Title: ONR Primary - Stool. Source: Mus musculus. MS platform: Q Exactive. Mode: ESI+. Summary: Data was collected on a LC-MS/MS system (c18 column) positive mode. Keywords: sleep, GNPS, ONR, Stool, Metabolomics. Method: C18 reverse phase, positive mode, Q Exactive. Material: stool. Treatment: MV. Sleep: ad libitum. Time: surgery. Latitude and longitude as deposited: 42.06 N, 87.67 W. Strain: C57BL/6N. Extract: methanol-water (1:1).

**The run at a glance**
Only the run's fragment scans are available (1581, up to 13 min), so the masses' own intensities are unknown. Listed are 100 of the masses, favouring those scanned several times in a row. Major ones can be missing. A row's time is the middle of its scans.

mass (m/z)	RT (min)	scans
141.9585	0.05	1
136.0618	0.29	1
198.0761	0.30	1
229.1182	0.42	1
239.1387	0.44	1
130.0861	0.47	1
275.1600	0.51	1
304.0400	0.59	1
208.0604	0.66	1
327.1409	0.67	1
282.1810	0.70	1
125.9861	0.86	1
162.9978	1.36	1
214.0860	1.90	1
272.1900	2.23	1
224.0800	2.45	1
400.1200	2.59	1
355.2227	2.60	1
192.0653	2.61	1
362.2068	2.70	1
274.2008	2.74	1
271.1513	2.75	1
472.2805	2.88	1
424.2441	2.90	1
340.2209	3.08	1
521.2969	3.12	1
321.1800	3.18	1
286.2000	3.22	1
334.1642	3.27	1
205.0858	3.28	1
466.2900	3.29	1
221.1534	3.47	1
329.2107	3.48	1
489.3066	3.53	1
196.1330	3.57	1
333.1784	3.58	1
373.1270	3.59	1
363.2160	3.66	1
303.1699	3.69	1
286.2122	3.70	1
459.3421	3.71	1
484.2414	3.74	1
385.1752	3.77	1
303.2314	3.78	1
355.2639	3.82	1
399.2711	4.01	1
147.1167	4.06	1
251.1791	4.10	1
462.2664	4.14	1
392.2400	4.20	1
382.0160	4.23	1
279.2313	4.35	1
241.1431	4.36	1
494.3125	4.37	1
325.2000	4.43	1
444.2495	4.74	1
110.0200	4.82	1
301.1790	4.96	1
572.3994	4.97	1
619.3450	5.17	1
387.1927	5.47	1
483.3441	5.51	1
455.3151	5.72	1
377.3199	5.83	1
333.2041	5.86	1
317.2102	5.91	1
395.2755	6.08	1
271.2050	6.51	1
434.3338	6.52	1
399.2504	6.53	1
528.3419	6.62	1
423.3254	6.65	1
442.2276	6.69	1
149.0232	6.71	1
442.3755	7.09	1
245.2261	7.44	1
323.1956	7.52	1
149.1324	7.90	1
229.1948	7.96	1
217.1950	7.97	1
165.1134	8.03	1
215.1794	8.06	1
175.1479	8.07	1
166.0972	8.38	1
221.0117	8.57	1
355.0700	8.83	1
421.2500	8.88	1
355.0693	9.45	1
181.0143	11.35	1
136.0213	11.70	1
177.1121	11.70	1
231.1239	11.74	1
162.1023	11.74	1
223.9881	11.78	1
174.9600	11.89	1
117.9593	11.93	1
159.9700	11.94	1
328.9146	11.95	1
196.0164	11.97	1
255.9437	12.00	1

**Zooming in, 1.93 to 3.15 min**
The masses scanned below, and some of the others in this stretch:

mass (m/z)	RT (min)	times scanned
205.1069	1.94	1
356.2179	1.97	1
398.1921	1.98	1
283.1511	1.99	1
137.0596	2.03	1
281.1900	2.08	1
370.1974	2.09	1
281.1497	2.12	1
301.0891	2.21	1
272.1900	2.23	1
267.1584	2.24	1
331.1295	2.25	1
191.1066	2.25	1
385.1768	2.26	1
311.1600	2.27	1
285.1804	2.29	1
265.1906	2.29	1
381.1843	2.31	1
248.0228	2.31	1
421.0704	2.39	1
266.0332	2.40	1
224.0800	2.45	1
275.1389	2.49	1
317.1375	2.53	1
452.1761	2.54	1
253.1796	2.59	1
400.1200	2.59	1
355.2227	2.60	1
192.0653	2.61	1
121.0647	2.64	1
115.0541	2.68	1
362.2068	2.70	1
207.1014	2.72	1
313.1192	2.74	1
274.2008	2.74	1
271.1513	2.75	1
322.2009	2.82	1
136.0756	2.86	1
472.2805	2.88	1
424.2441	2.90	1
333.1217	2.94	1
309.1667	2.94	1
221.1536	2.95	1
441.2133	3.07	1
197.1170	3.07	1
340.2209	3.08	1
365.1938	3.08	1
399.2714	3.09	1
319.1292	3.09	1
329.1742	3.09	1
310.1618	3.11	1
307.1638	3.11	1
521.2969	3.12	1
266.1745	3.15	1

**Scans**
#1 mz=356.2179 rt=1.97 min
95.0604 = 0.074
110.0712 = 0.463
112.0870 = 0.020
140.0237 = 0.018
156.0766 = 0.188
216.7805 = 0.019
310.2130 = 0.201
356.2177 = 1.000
C17H30N3O5+; most likely C17H29N3O5 as [M+H]+. No structure assigned. This scan alone may not settle the call.
Peak formulas, by exact mass:
- 95.0604: C5H7N2+
- 110.0712: C5H8N3+
- 112.0870: C5H10N3+
- 156.0766: C6H10N3O2+
- 310.2130: C16H28N3O3+
- 356.2177: C17H30N3O5+ (precursor)

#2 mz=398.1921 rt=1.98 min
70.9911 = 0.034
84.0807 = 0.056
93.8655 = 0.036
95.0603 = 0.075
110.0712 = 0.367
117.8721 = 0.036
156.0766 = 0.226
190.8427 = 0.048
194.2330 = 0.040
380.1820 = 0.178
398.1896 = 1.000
C18H28N3O7+; most likely C18H27N3O7 as [M+H]+. No structure assigned. This scan alone may not settle the call.
Peak formulas, by exact mass:
- 84.0807: C5H10N+
- 95.0603: C5H7N2+
- 110.0712: C5H8N3+
- 156.0766: C6H10N3O2+
- 380.1820: C18H26N3O6+
- 398.1896: C18H28N3O7+ (precursor)

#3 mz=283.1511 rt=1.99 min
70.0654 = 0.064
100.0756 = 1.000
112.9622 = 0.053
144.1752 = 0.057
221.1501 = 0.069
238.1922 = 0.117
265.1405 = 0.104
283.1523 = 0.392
Losses from the precursor: H2O to 265.1405. Fragments with one fitting formula: 100.0756 C5H10NO+, 70.0654 C4H8N+. No formula scored well. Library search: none.

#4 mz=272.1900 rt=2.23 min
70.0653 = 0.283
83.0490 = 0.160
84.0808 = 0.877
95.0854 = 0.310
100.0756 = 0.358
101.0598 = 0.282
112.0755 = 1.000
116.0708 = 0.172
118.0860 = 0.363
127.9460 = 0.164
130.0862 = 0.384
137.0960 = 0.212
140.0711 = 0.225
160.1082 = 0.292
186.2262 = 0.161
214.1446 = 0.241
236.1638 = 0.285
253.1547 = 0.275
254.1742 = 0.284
Fragments with one fitting formula: 95.0854 C7H11+, 84.0808 C5H10N+, 70.0653 C4H8N+. No formula scored well. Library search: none.

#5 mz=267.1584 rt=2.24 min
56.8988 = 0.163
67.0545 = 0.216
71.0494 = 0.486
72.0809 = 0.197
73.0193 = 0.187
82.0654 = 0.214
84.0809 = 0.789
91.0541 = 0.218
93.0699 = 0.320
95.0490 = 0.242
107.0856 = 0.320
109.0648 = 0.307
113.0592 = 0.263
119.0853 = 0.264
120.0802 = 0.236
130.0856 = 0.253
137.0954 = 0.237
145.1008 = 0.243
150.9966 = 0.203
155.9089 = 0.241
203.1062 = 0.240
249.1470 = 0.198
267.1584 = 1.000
Losses from the precursor: H2O to 249.1470. Fragments with one fitting formula: 145.1008 C11H13+, 120.0802 C8H10N+, 119.0853 C9H11+, 109.0648 C7H9O+, 107.0856 C8H11+, 95.0490 C6H7O+, 93.0699 C7H9+, 91.0541 C7H7+, 84.0809 C5H10N+, 82.0654 C5H8N+, 72.0809 C4H10N+, 71.0494 C4H7O+, 67.0545 C5H7+. No formula scored well. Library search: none.

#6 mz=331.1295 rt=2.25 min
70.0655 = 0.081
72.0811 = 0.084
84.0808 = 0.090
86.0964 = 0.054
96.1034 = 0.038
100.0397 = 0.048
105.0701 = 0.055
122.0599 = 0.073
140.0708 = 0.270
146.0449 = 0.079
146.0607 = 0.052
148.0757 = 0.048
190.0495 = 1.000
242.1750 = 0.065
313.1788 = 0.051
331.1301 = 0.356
Fragments with one fitting formula: 140.0708 C7H10NO2+, 122.0599 C7H8NO+, 105.0701 C8H9+, 86.0964 C5H12N+, 84.0808 C5H10N+, 72.0811 C4H10N+, 70.0655 C4H8N+. Formula candidates: C17H19N2O5+ 0.24. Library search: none.

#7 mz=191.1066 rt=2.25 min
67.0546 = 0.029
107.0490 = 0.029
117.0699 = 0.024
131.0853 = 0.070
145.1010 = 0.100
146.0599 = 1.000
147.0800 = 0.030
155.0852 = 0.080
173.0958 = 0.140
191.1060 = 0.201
The ion is C12H15O2+. Possibly formed in the source. Some main peaks are unassigned, so the spectrum may be mixed.

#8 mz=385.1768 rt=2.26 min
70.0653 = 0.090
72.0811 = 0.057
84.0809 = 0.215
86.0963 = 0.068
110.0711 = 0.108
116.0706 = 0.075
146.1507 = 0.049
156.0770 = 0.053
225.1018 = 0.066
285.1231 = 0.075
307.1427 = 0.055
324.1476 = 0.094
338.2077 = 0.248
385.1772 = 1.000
Tentative composition C21H25N2O5+. This scan alone may not settle the call.
Peak formulas, by exact mass:
- 70.0653: C4H8N+
- 72.0811: C4H10N+
- 84.0809: C5H10N+
- 86.0963: C5H12N+
- 116.0706: C5H10NO2+
- 225.1018: C14H13N2O+
- 285.1231: C16H17N2O3+
- 307.1427: C19H19N2O2+
- 324.1476: C19H20N2O3+•
- 385.1772: C21H25N2O5+ (precursor)

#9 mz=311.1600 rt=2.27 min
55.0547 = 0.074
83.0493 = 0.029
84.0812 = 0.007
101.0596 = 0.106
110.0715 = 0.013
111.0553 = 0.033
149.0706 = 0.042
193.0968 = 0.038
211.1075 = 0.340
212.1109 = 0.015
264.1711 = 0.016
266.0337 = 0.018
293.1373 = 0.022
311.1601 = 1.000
Formula candidates: C15H23N2O5+ 0.68. Top candidate: [M+H]+ of C15H22N2O5. If C15H23N2O5+: fragments: 211.1075 C10H15N2O3+, 193.0968 C10H13N2O2+, 149.0706 C8H9N2O+, 111.0553 C5H7N2O+, 101.0596 C5H9O2+, 83.0493 C5H7O+, 55.0547 C4H7+. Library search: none.

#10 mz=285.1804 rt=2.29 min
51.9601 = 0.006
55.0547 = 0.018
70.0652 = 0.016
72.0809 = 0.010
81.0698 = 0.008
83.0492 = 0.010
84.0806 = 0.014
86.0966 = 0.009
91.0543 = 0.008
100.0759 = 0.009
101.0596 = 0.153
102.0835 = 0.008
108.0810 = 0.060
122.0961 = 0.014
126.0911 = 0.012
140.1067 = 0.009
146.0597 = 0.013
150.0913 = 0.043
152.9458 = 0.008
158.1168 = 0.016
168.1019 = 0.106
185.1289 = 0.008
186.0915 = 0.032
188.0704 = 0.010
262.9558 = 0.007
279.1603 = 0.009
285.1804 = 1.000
Tentative composition C14H25N2O4+.
Possible structures for C14H24N2O4 [M+H]+ (probability):
- O=C(O)CCCCN=CCCC=NCCCCC(=O)O (in silico) (0.13)
- something else (0.87)
Peak formulas, by exact mass:
- 55.0547: C4H7+
- 70.0652: C4H8N+
- 72.0809: C4H10N+
- 81.0698: C6H9+
- 83.0492: C5H7O+
- 84.0806: C5H10N+
- 86.0966: C5H12N+
- 91.0543: C7H7+
- 100.0759: C5H10NO+
- 101.0596: C5H9O2+
- 108.0810: C7H10N+
- 122.0961: C8H12N+
- 126.0911: C7H12NO+
- 140.1067: C8H14NO+
- 146.0597: C9H8NO+
- 150.0913: C9H12NO+
- 158.1168: C8H16NO2+
- 168.1019: C9H14NO2+
- 185.1289: C9H17N2O2+
- 186.0915: C12H12NO+
- 285.1804: C14H25N2O4+ (precursor)

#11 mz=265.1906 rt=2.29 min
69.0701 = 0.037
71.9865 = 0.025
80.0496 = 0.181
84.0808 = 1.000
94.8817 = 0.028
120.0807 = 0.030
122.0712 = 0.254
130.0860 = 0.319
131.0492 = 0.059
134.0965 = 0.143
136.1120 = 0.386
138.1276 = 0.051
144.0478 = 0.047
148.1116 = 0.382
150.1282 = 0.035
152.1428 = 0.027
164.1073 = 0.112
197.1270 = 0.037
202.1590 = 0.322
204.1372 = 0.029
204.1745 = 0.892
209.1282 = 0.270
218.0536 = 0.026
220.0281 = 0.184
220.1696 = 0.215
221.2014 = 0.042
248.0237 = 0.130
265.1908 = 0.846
Tentative composition C15H25N2O2+. Class: Carboxylic acids and derivatives.
Peak formulas, by exact mass:
- 80.0496: C5H6N+
- 84.0808: C5H10N+
- 130.0860: C6H12NO2+
- 131.0492: C9H7O+
- 134.0965: C9H12N+
- 136.1120: C9H14N+
- 138.1276: C9H16N+
- 148.1116: C10H14N+
- 164.1073: C10H14NO+
- 202.1590: C14H20N+
- 204.1745: C14H22N+
- 209.1282: C11H17N2O2+
- 220.1696: C14H22NO+
- 221.2014: C14H25N2+
- 265.1908: C15H25N2O2+ (precursor)

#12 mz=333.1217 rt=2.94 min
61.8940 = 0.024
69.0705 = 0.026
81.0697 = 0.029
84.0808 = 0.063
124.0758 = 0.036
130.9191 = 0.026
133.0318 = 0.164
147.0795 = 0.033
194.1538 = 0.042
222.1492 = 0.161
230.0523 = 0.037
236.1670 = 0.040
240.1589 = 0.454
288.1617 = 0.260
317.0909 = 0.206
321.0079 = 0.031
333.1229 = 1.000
Tentative composition C20H17N2O3+. This scan alone may not settle the call.

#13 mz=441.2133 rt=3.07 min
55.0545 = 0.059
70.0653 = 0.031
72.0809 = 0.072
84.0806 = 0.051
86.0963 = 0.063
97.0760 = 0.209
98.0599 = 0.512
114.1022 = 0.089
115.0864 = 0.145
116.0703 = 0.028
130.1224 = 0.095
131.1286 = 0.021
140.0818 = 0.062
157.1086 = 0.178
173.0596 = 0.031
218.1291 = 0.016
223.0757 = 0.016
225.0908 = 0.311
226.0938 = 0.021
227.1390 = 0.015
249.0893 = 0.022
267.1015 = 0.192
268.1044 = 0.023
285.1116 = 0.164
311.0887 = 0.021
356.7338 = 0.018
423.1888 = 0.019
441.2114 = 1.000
C23H29N4O5+; most likely C23H28N4O5 as [M+H]+. No structure assigned.
Possible structures for C23H28N4O5 [M+H]+ (probability):
- N=C(N)NCCCCNC(=O)C1c2cc(CCC(=O)O)ccc2OC1c1ccc(O)cc1 (in silico) (0.13)
- N=C(N)NCCCCNC(=O)C1C(c2ccc(O)cc2)C(C(=O)O)C1c1ccc(O)cc1 (in silico) (0.03)
- something else (0.84)
Peak formulas, by exact mass:
- 55.0545: C4H7+
- 70.0653: C4H8N+
- 72.0809: C4H10N+
- 84.0806: C5H10N+
- 86.0963: C5H12N+
- 97.0760: C5H9N2+
- 98.0599: C5H8NO+
- 114.1022: C5H12N3+
- 115.0864: C5H11N2O+
- 116.0703: C5H10NO2+
- 130.1224: C7H16NO+
- 140.0818: C6H10N3O+
- 157.1086: C6H13N4O+
- 173.0596: C11H9O2+
- 225.0908: C15H13O2+
- 267.1015: C17H15O3+
- 285.1116: C17H17O4+
- 441.2114: C23H29N4O5+ (precursor)

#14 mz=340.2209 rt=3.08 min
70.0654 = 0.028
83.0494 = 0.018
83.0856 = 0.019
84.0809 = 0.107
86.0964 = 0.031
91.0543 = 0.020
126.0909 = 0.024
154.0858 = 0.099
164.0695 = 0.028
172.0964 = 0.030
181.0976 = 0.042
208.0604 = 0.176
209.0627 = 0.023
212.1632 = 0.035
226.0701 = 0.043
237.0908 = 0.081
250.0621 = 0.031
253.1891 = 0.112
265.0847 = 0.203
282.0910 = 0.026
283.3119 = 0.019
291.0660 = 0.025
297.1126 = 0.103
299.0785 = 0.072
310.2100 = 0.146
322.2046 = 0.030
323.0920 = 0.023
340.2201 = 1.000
Losses from the precursor: CH2O to 310.2100. Fragments with one fitting formula: 91.0543 C7H7+, 86.0964 C5H12N+, 84.0809 C5H10N+, 83.0856 C6H11+, 83.0494 C5H7O+, 70.0654 C4H8N+. No formula scored well. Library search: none.

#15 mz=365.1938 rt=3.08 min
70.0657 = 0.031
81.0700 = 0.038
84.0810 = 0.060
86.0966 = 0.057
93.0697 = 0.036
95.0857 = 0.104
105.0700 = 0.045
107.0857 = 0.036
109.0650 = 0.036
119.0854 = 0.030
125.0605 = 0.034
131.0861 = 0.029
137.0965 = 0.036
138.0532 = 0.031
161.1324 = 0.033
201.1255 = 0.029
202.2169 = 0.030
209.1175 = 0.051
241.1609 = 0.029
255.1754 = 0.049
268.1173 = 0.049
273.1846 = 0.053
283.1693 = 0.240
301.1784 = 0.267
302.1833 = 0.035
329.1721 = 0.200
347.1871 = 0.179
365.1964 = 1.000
Losses from the precursor: 2 H2O to 329.1721, CH2O2 + H2O to 301.1784. Fragments with one fitting formula: 161.1324 C12H17+, 137.0965 C9H13O+, 131.0861 C10H11+, 119.0854 C9H11+, 109.0650 C7H9O+, 107.0857 C8H11+, 105.0700 C8H9+, 95.0857 C7H11+, 93.0697 C7H9+, 86.0966 C5H12N+, 84.0810 C5H10N+, 81.0700 C6H9+, 70.0657 C4H8N+. No formula scored well. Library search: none.

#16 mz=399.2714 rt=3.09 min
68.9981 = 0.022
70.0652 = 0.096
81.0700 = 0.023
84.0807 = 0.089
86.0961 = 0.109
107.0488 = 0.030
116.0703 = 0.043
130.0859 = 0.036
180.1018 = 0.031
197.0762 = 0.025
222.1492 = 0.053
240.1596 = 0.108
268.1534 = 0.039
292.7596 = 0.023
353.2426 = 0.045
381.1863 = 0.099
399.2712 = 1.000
Fragments with one fitting formula: 116.0703 C5H10NO2+, 86.0961 C5H12N+, 84.0807 C5H10N+, 81.0700 C6H9+, 70.0652 C4H8N+. No formula scored well. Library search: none.

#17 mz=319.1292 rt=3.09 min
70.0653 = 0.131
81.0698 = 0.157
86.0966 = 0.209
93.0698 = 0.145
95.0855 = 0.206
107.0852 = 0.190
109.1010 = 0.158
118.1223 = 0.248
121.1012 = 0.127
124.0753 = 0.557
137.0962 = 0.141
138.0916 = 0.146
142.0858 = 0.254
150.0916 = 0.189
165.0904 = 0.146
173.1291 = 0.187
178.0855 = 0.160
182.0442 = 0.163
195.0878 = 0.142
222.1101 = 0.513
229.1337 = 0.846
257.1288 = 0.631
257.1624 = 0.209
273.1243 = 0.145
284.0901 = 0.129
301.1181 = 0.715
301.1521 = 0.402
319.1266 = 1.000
Reads as calcium adduct ion (CaC13H24N2O3Na+).

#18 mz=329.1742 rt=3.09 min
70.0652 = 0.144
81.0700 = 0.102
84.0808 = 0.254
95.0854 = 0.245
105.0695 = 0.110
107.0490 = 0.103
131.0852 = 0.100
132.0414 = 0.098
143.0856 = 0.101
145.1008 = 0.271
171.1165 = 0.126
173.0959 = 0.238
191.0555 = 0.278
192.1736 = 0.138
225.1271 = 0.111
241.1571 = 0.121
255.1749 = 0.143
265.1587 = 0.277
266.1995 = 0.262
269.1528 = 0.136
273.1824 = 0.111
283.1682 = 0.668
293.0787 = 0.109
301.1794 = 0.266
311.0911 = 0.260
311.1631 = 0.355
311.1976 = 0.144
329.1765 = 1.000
Losses from the precursor: H2O to 311.1631, CO to 301.1794, CH2O2 to 283.1682, CH2O2 + H2O to 265.1587. Fragments with one fitting formula: 171.1165 C13H15+, 145.1008 C11H13+, 143.0856 C11H11+, 131.0852 C10H11+, 107.0490 C7H7O+, 105.0695 C8H9+, 95.0854 C7H11+, 84.0808 C5H10N+, 81.0700 C6H9+, 70.0652 C4H8N+. No formula scored well. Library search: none.

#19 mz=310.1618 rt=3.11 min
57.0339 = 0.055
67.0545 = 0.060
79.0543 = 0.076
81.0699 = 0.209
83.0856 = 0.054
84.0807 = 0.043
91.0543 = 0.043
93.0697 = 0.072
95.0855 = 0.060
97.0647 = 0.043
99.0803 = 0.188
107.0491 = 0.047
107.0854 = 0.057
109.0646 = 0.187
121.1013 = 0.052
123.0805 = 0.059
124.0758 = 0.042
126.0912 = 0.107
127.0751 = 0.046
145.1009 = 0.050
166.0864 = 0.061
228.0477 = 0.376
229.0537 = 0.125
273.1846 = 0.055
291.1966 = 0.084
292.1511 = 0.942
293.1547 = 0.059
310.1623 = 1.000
C14H25NNaO5+; most likely C14H25NO5 as [M+Na]+. No structure assigned. This ion alone may not settle the call.
Peak formulas, by exact mass:
- 57.0339: C3H5O+
- 67.0545: C5H7+
- 79.0543: C6H7+
- 81.0699: C6H9+
- 83.0856: C6H11+
- 84.0807: C5H10N+
- 91.0543: C7H7+
- 93.0697: C7H9+
- 95.0855: C7H11+
- 97.0647: C6H9O+
- 99.0803: C6H11O+
- 107.0491: C7H7O+
- 107.0854: C8H11+
- 109.0646: C7H9O+
- 121.1013: C9H13+
- 123.0805: C8H11O+
- 124.0758: C7H10NO+
- 126.0912: C7H12NO+
- 127.0751: C7H11O2+
- 145.1009: C11H13+
- 166.0864: C9H12NO2+
- 292.1511: C14H23NNaO4+
- 310.1623: C14H25NNaO5+ (precursor)

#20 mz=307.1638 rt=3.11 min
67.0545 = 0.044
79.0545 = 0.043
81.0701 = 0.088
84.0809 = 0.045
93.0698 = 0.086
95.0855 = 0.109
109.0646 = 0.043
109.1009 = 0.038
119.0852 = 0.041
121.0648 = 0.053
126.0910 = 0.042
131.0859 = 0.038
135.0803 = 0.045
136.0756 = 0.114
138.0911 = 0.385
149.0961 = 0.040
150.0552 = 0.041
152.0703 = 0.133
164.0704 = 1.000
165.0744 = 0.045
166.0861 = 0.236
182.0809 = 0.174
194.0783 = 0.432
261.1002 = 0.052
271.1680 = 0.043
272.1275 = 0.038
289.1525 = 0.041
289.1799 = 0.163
Tentative composition C16H23N2O4+. This scan alone may not settle the call.
Peak formulas, by exact mass:
- 67.0545: C5H7+
- 79.0545: C6H7+
- 81.0701: C6H9+
- 84.0809: C5H10N+
- 93.0698: C7H9+
- 95.0855: C7H11+
- 109.0646: C7H9O+
- 119.0852: C9H11+
- 121.0648: C8H9O+
- 126.0910: C7H12NO+
- 135.0803: C9H11O+
- 136.0756: C8H10NO+
- 138.0911: C8H12NO+
- 149.0961: C10H13O+
- 150.0552: C8H8NO2+
- 152.0703: C8H10NO2+
- 164.0704: C9H10NO2+
- 166.0861: C9H12NO2+
- 182.0809: C9H12NO3+

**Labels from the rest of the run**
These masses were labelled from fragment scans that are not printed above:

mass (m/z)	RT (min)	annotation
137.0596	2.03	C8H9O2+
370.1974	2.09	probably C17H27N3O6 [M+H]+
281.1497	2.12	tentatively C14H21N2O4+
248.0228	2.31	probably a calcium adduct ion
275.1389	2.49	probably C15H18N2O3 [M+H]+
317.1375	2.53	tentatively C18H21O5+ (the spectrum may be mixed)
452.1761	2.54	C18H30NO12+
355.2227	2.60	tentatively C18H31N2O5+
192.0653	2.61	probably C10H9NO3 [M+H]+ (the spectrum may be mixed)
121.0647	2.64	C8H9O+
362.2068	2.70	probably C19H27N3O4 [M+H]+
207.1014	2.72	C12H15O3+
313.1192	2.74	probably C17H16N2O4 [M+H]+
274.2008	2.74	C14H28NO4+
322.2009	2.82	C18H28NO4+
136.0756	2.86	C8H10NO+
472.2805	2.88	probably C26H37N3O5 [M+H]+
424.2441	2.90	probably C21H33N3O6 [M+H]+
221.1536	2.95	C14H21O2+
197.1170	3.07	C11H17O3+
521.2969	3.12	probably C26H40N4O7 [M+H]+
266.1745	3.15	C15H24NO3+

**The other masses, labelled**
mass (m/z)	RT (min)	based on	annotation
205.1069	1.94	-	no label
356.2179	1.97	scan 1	probably C17H29N3O5 [M+H]+
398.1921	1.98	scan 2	probably C18H27N3O7 [M+H]+
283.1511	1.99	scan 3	no label
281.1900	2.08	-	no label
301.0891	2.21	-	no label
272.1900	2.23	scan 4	no label
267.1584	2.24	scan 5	no label
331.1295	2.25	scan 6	no label
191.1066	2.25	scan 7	probably C12H15O2+ (the spectrum may be mixed)
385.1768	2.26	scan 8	tentatively C21H25N2O5+
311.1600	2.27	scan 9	no label
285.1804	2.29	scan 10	tentatively C14H25N2O4+
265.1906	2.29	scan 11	tentatively C15H25N2O2+
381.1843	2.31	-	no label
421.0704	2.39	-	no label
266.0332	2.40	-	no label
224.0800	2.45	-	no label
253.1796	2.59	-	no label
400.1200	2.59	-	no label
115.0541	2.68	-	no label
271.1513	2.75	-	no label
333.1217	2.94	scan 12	tentatively C20H17N2O3+
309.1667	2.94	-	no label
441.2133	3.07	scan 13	probably C23H28N4O5 [M+H]+
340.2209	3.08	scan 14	no label
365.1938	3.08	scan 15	no label
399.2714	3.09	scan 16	no label
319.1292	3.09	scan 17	probably a calcium adduct ion
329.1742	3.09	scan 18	no label
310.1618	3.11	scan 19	probably C14H25NO5 [M+Na]+
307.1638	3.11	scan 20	tentatively C16H23N2O4+